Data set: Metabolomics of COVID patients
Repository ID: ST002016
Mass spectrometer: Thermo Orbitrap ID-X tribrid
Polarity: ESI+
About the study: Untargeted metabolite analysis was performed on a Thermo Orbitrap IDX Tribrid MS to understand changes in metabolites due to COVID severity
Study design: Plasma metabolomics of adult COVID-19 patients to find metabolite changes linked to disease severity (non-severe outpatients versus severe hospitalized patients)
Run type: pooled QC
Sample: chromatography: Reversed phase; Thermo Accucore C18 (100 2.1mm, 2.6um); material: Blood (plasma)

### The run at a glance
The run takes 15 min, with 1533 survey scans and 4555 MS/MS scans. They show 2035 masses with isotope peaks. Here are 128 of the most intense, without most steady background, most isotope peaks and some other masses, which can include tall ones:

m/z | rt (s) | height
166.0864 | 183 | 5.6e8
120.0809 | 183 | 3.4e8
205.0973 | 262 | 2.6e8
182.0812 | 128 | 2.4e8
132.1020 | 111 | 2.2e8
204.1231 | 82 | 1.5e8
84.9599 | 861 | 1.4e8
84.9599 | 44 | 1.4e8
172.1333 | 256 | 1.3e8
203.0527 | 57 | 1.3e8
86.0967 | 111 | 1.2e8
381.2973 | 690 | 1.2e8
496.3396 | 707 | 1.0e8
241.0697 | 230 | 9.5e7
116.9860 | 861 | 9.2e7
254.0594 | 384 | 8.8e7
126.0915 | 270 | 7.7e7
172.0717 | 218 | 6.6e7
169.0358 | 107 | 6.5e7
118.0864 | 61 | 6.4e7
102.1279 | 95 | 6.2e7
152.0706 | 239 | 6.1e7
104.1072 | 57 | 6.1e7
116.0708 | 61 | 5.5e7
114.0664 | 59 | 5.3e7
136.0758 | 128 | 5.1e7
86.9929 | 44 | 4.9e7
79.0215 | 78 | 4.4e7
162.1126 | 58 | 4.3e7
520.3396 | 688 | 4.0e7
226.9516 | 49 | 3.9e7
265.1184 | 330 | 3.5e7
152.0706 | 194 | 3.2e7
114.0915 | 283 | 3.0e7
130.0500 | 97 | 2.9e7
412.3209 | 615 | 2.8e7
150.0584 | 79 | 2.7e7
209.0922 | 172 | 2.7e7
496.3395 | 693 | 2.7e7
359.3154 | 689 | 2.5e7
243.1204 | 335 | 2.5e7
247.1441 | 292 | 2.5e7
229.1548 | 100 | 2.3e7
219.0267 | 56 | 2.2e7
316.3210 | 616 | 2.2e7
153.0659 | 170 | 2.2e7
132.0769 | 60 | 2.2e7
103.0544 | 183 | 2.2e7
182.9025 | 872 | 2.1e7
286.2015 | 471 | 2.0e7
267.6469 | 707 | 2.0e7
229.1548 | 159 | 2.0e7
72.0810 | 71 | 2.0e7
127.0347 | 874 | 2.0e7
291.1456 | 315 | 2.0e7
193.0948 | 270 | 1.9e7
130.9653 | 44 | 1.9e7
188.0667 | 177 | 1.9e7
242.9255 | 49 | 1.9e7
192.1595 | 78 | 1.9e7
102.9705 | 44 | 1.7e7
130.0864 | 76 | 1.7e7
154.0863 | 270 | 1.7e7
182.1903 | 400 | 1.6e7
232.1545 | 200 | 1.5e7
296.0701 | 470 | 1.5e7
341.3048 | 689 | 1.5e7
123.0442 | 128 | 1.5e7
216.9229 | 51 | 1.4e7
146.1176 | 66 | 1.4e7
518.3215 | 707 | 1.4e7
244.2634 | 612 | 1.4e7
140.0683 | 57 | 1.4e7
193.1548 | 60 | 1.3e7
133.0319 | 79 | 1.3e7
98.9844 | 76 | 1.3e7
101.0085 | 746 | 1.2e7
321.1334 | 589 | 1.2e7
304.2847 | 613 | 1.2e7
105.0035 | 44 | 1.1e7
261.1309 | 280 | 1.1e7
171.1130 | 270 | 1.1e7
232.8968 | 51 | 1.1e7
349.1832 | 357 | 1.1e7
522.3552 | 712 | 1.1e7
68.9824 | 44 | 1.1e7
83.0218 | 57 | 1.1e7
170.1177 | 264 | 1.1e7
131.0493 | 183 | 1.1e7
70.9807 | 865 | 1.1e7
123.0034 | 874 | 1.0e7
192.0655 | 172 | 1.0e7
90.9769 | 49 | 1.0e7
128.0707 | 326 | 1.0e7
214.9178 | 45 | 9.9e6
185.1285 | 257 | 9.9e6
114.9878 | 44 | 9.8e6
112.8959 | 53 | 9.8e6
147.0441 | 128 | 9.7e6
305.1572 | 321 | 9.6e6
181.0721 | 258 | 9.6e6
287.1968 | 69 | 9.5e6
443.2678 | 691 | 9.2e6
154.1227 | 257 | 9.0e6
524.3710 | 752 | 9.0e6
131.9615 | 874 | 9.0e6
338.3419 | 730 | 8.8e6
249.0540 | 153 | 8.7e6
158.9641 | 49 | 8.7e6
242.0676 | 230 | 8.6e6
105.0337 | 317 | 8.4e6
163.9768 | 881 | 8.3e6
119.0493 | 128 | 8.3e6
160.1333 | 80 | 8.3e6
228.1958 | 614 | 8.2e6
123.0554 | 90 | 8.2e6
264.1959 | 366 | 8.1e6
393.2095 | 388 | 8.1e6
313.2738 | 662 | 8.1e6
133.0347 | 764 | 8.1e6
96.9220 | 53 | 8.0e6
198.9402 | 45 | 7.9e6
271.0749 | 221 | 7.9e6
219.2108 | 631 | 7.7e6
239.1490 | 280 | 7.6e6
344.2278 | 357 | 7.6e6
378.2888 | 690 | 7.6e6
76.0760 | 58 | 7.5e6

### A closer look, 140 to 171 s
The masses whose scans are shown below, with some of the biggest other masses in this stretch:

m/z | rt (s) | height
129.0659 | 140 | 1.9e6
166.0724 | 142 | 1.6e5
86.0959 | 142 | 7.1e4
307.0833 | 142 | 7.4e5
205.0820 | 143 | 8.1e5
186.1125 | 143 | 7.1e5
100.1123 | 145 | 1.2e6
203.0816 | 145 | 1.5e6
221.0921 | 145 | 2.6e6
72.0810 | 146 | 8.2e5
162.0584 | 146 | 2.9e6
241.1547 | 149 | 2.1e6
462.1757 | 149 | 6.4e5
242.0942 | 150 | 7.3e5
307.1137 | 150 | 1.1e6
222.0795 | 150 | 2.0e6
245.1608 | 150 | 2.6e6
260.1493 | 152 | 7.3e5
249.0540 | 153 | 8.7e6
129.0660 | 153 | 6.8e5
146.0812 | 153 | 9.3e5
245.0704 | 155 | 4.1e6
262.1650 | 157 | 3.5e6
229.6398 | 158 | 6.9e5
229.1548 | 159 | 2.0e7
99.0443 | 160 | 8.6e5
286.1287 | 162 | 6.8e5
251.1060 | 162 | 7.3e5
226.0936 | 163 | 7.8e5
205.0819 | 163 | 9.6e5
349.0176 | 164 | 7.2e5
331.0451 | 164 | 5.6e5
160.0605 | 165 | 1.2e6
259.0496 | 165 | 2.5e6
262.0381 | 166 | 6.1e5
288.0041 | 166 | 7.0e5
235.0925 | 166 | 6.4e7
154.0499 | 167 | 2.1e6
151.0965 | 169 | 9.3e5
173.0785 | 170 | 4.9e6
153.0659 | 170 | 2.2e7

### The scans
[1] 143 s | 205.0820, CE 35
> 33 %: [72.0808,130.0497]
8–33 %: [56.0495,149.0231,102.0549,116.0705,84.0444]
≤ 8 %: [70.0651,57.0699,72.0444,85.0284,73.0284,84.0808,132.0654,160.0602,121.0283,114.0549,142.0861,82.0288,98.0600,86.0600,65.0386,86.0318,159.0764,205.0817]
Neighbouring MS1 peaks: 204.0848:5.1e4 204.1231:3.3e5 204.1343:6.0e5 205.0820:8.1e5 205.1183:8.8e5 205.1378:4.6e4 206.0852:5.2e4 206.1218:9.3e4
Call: Likely formula C7H12N2O5 ([M+H]+, ion C7H13N2O5+). Likely class: Carboxylic acids and derivatives. The spectrum may be mixed.
Peak assignments:
  56.0495 C3H6N+
  57.0699 C4H9+
  70.0651 C4H8N+
  72.0444 C3H6NO+
  72.0808 C4H10N+
  84.0444 C4H6NO+
  102.0549 C4H8NO2+
  116.0705 C5H10NO2+
  130.0497 C5H8NO3+
  205.0817 precursor
Structure candidates for C7H12N2O5 [M+H]+, most likely first:
  O=CN(CCNCC(=O)O)CC(=O)O (in silico) 0.18
  glycyl-glutamate, NCC(=O)NC(CCC(=O)O)C(=O)O 0.04
  not listed 0.78

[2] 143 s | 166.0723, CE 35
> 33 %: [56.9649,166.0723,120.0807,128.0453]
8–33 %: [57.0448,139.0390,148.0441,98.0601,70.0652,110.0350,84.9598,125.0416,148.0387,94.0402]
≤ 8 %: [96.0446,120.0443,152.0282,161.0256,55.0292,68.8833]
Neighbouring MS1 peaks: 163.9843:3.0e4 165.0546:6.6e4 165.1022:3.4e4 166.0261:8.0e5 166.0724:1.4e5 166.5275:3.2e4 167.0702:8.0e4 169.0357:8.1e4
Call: Ion formula probably C6H8N5O+. The call may need more than this one scan. Much of the strong signal is not assigned to this ion. The spectrum may be mixed.

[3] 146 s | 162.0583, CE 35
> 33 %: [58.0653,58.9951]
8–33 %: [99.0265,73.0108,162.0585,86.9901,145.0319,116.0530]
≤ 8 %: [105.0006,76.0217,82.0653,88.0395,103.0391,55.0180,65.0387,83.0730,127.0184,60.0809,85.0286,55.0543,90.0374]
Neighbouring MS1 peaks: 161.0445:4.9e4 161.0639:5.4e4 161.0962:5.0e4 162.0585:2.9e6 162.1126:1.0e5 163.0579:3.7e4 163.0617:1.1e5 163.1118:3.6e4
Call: Likely formula C6H11NO2S ([M+H]+, ion C6H12NO2S+).
Peak assignments:
  58.0653 C3H8N+
  58.9951 C2H3S+
  73.0108 C3H5S+
  76.0217 C2H6NS+
  86.9901 C3H3OS+
  99.0265 C5H7S+
  105.0006 C3H5O2S+
  116.0530 C5H10NS+
  145.0319 C6H9O2S+
  162.0585 precursor
Structure candidates for C6H11NO2S [M+H]+, most likely first:
  CC1(C)NC(C(=O)O)CS1 0.29
  2-ethyl-1,3-thiazolidine-4-carboxylic acid, CCC1NC(C(=O)O)CS1 0.24
  6-methylthiomorpholine-3-carboxylic acid, CC1CNC(C(=O)O)CS1 0.04
  not listed 0.43

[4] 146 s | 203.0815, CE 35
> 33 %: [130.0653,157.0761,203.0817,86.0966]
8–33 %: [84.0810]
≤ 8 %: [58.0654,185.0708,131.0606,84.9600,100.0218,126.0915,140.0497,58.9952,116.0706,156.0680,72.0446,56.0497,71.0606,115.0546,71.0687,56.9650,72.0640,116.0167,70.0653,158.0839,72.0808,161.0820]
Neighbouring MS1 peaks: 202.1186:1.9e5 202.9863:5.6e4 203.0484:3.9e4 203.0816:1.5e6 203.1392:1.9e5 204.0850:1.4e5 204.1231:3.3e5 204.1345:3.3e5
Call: The ion is C11H11N2O2+.
Peak assignments:
  130.0653 C9H8N+
  157.0761 C10H9N2+
  203.0817 precursor
Structure candidates for C11H10N2O2 [M+H]+, most likely first:
  Imino-tryptophan, N=C(Cc1c[nH]c2ccccc12)C(=O)O 0.11
  not listed 0.89

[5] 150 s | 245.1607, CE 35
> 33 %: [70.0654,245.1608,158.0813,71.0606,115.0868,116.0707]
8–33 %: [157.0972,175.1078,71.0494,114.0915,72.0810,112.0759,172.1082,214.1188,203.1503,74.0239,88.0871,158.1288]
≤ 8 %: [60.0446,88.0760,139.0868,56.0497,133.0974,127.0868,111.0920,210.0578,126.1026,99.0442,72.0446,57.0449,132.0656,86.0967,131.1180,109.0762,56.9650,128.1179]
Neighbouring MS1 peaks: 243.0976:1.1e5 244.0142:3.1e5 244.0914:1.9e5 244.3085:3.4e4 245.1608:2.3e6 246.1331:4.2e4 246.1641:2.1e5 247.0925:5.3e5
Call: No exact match. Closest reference: Symmetric dimethylarginine, CN=C(NC)NCCCC(N)C(=O)O ([M+H]+ 203.1503), shifted by +42.0106 (+C2H2O). That gives C10H20N4O3 ([M+H]+). The scaffold is a hypothesis.
Peak assignments:
  57.0449 C2H5N2+
  70.0654 C4H8N+
  71.0494 C4H7O+
  71.0606 C3H7N2+
  72.0810 C4H10N+
  88.0760 C4H10NO+
  88.0871 C3H10N3+
  112.0759 C6H10NO+
  114.0915 C6H12NO+
  115.0868 C5H11N2O+
  116.0707 C5H10NO2+
  126.1026 C6H12N3+
  127.0868 C6H11N2O+
  133.0974 C5H13N2O2+
  139.0868 C7H11N2O+
  157.0972 C7H13N2O2+
  158.0813 C7H12NO3+
  158.1288 C7H16N3O+
  172.1082 C7H14N3O2+
  175.1078 C7H15N2O3+
  203.1503 C8H19N4O2+
  214.1188 C9H16N3O3+
  245.1608 precursor

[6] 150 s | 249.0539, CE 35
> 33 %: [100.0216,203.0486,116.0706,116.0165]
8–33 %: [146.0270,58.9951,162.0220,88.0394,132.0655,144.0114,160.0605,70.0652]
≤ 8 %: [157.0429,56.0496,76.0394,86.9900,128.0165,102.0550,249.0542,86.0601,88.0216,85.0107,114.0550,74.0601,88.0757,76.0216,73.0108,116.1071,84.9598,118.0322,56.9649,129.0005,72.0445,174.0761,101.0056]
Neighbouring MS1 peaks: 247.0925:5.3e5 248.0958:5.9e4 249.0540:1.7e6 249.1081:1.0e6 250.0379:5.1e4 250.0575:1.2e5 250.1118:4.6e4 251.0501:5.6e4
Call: Likely formula C8H12N2O5S ([M+H]+, ion C8H13N2O5S+). Likely class: Carboxylic acids and derivatives.
Peak assignments:
  56.0496 C3H6N+
  58.9951 C2H3S+
  70.0652 C4H8N+
  76.0394 C2H6NO2+
  86.9900 C3H3OS+
  88.0394 C3H6NO2+
  100.0216 C4H6NS+
  102.0550 C4H8NO2+
  116.0165 C4H6NOS+
  116.0706 C5H10NO2+
  128.0165 C5H6NOS+
  132.0655 C5H10NO3+
  144.0114 C5H6NO2S+
  146.0270 C5H8NO2S+
  157.0429 C6H9N2OS+
  160.0605 C6H10NO4+
  162.0220 C5H8NO3S+
  203.0486 C7H11N2O3S+
  249.0542 precursor
Structure candidates for C8H12N2O5S [M+H]+, most likely first:
  CC1(C(=O)O)NC(C(=O)NCC(=O)O)CS1 (in silico) 0.17
  O=C(O)CNC(=O)C1CSCC(C(=O)O)N1 (in silico) 0.03
  not listed 0.80

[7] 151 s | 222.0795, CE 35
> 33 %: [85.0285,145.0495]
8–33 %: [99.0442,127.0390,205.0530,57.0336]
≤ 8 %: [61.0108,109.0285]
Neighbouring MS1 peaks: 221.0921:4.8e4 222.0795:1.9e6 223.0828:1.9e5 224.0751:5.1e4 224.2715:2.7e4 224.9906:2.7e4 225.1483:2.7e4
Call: Level 4: C8H15NO4S | [M+H]+.
Peak assignments:
  57.0336 C3H5O+
  85.0285 C4H5O2+
  99.0442 C5H7O2+
  127.0390 C6H7O3+
  145.0495 C6H9O4+
  205.0530 C8H13O4S+

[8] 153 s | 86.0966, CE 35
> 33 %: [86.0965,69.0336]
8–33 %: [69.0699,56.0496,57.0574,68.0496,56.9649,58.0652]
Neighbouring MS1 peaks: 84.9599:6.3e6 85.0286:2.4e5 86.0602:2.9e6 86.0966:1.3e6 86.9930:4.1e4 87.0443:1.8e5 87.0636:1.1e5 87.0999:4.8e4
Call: The ion is C5H12N+. Possibly formed in the source. The spectrum may be mixed.

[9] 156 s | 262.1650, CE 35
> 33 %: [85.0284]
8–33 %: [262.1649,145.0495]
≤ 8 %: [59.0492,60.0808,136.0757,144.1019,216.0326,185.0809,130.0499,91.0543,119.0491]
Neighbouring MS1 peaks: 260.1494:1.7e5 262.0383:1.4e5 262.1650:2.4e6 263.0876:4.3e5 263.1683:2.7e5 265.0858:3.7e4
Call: Fragments are those of a acylcarnitine. Mass fits CAR 5:0;O, C12H23NO5, as [M+H]+. Only the carbons, unsaturation and extra oxygens of the chain are known.
Peak assignments:
  59.0492 C3H7O+
  60.0808 C3H10N+
  85.0284 C4H5O2+
  136.0757 C8H10NO+
  145.0495 C6H9O4+
  262.1649 precursor

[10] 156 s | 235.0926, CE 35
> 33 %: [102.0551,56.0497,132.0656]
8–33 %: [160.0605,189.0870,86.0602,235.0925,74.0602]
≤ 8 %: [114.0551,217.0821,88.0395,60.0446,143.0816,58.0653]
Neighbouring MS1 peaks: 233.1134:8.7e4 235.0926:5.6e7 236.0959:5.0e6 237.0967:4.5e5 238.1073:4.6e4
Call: [M+H]+ of C8H14N2O6, probably Ethylenediaminetriacetic acid, O=C(O)CNCCN(CC(=O)O)CC(=O)O. Likely class: Carboxylic acids and derivatives.
Peak assignments:
  56.0497 C3H6N+
  74.0602 C3H8NO+
  86.0602 C4H8NO+
  88.0395 C3H6NO2+
  102.0551 C4H8NO2+ (piece *CCNCC(=O)O)
  114.0551 C5H8NO2+
  132.0656 C5H10NO3+
  160.0605 C6H10NO4+ (piece *CCN(CC(=O)O)CC(=O)O)
  189.0870 C7H13N2O4+
  217.0821 C8H13N2O5+
  235.0925 precursor
Structure candidates for C8H14N2O6 [M+H]+, most likely first:
  Ethylenediaminetriacetic acid, O=C(O)CNCCN(CC(=O)O)CC(=O)O 0.71
  not listed 0.29

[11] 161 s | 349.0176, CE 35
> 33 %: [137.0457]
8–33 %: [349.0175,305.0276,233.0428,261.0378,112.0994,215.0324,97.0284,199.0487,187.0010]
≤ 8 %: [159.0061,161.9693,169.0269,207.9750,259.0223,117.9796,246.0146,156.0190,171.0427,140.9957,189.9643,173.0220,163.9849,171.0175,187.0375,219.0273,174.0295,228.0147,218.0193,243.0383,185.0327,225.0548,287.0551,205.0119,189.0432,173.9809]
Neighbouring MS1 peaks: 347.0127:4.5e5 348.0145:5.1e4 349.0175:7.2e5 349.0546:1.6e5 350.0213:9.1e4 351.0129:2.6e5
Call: Neutral losses: CO2 to 305.0276. Low-mass fragments fit 137.0457 C5H5N4O+, 97.0284 C5H5O2+.

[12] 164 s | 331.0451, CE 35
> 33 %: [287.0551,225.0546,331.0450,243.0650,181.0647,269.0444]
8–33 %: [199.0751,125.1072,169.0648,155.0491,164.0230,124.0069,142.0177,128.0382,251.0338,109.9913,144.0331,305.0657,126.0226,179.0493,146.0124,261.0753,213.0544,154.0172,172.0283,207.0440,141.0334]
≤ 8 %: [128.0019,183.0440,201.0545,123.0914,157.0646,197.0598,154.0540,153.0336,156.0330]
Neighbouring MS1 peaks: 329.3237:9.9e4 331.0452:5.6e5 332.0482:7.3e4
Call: Probably not a sample metabolite as such: calcium adduct ion, CaC10H15N2O8+.

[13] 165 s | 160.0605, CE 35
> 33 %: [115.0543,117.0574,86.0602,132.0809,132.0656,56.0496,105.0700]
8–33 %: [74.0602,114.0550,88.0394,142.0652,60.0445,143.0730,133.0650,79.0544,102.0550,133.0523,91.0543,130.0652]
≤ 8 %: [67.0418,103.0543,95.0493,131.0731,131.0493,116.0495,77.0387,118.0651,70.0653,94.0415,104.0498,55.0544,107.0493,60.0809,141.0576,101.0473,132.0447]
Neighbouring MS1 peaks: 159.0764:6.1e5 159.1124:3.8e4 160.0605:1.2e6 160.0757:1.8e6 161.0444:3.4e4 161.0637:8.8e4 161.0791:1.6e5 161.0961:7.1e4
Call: The ion is C6H10NO4+. A better scan would help confirm this. The spectrum may be mixed.

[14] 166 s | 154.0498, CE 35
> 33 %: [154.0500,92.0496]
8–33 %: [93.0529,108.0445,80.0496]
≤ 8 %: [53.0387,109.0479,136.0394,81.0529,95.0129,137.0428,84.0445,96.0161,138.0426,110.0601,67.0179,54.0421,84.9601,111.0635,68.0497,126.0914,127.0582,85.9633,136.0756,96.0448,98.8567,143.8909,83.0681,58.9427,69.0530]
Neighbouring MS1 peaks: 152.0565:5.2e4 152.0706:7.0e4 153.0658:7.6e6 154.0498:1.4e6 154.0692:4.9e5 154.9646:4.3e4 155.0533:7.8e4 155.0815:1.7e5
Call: Likely formula C7H7NO3 ([M+H]+, ion C7H8NO3+). Likely class: Pyridines and derivatives.
Peak assignments:
  53.0387 C4H5+
  80.0496 C5H6N+
  84.0445 C4H6NO+
  92.0496 C6H6N+
  95.0129 C5H3O2+
  108.0445 C6H6NO+
  136.0394 C7H6NO2+
  154.0500 precursor
Structure candidates for C7H7NO3 [M+H]+, most likely first:
  1-methyl-4-oxopyridine-3-carboxylic acid, Cn1ccc(=O)c(C(=O)O)c1 0.24
  4-Hydroxy-6-methylnicotinic acid, Cc1cc(=O)c(C(=O)O)c[nH]1 0.06
  not listed 0.70

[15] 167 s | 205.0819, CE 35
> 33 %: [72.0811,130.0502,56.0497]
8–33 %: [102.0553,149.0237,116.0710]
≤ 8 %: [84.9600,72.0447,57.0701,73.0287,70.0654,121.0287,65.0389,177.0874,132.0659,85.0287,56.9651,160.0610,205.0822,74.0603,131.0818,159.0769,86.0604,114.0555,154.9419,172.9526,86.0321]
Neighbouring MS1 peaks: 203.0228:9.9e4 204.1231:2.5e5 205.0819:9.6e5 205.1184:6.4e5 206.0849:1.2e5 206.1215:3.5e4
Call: Likely formula C7H12N2O5 ([M+H]+, ion C7H13N2O5+).
Peak assignments:
  56.0497 C3H6N+
  57.0701 C4H9+
  70.0654 C4H8N+
  72.0447 C3H6NO+
  72.0811 C4H10N+
  73.0287 C3H5O2+
  102.0553 C4H8NO2+
  116.0710 C5H10NO2+
  130.0502 C5H8NO3+
  205.0822 precursor
Structure candidates for C7H12N2O5 [M+H]+, most likely first:
  O=CN(CCNCC(=O)O)CC(=O)O (in silico) 0.18
  glycyl-glutamate, NCC(=O)NC(CCC(=O)O)C(=O)O 0.04
  not listed 0.78

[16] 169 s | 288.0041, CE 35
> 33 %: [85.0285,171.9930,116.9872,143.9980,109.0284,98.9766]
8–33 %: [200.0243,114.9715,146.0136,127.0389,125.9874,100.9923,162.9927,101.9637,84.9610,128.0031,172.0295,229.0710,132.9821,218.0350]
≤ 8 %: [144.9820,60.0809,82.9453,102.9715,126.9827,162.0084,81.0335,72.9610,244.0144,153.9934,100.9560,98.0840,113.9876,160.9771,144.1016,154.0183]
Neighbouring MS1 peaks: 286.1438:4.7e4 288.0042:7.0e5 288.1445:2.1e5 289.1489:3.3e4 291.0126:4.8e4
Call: Low-mass fragments fit 85.0285 C4H5O2+, 81.0335 C5H5O+, 60.0809 C3H10N+. Often a marker: 85.0285 (the acylcarnitine marker); isomers are possible.

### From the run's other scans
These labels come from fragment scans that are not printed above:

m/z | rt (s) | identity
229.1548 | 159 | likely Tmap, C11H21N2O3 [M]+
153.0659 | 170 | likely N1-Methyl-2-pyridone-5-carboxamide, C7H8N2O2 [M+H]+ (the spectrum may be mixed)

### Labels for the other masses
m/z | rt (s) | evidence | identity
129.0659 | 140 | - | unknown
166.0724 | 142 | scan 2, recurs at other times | tentatively C6H8N5O+ (the spectrum may be mixed) (perhaps background, or a peak's tail)
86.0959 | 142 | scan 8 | probably C5H12N+ (the spectrum may be mixed)
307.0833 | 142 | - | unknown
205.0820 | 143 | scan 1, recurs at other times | probably C7H12N2O5 [M+H]+ (the spectrum may be mixed) (perhaps background, or a peak's tail)
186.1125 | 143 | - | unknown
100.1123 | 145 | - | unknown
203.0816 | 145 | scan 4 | C11H11N2O2+
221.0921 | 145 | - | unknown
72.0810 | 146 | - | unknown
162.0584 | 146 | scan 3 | probably C6H11NO2S [M+H]+
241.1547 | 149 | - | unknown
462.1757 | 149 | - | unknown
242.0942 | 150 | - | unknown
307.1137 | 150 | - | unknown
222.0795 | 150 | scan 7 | probably C8H15NO4S [M+H]+
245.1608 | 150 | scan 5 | probably C10H20N4O3 [M+H]+
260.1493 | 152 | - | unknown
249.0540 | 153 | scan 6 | probably C8H12N2O5S [M+H]+
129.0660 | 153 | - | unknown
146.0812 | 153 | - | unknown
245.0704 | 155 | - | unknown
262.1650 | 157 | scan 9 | CAR 5:0;O, C12H23NO5 [M+H]+
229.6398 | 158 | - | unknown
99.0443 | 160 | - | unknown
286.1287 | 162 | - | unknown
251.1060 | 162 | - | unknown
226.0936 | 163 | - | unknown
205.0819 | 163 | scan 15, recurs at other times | probably C7H12N2O5 [M+H]+ (perhaps background, or a peak's tail)
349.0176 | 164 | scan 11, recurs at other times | unknown (perhaps background, or a peak's tail)
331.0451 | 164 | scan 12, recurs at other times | probably a calcium adduct ion (perhaps background, or a peak's tail)
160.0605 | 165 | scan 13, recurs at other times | probably C6H10NO4+ (the spectrum may be mixed) (perhaps background, or a peak's tail)
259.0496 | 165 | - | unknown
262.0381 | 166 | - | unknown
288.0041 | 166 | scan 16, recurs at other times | unknown (perhaps background, or a peak's tail)
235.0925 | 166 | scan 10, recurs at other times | likely Ethylenediaminetriacetic acid, C8H14N2O6 [M+H]+ (perhaps background, or a peak's tail)
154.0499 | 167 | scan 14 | probably C7H7NO3 [M+H]+
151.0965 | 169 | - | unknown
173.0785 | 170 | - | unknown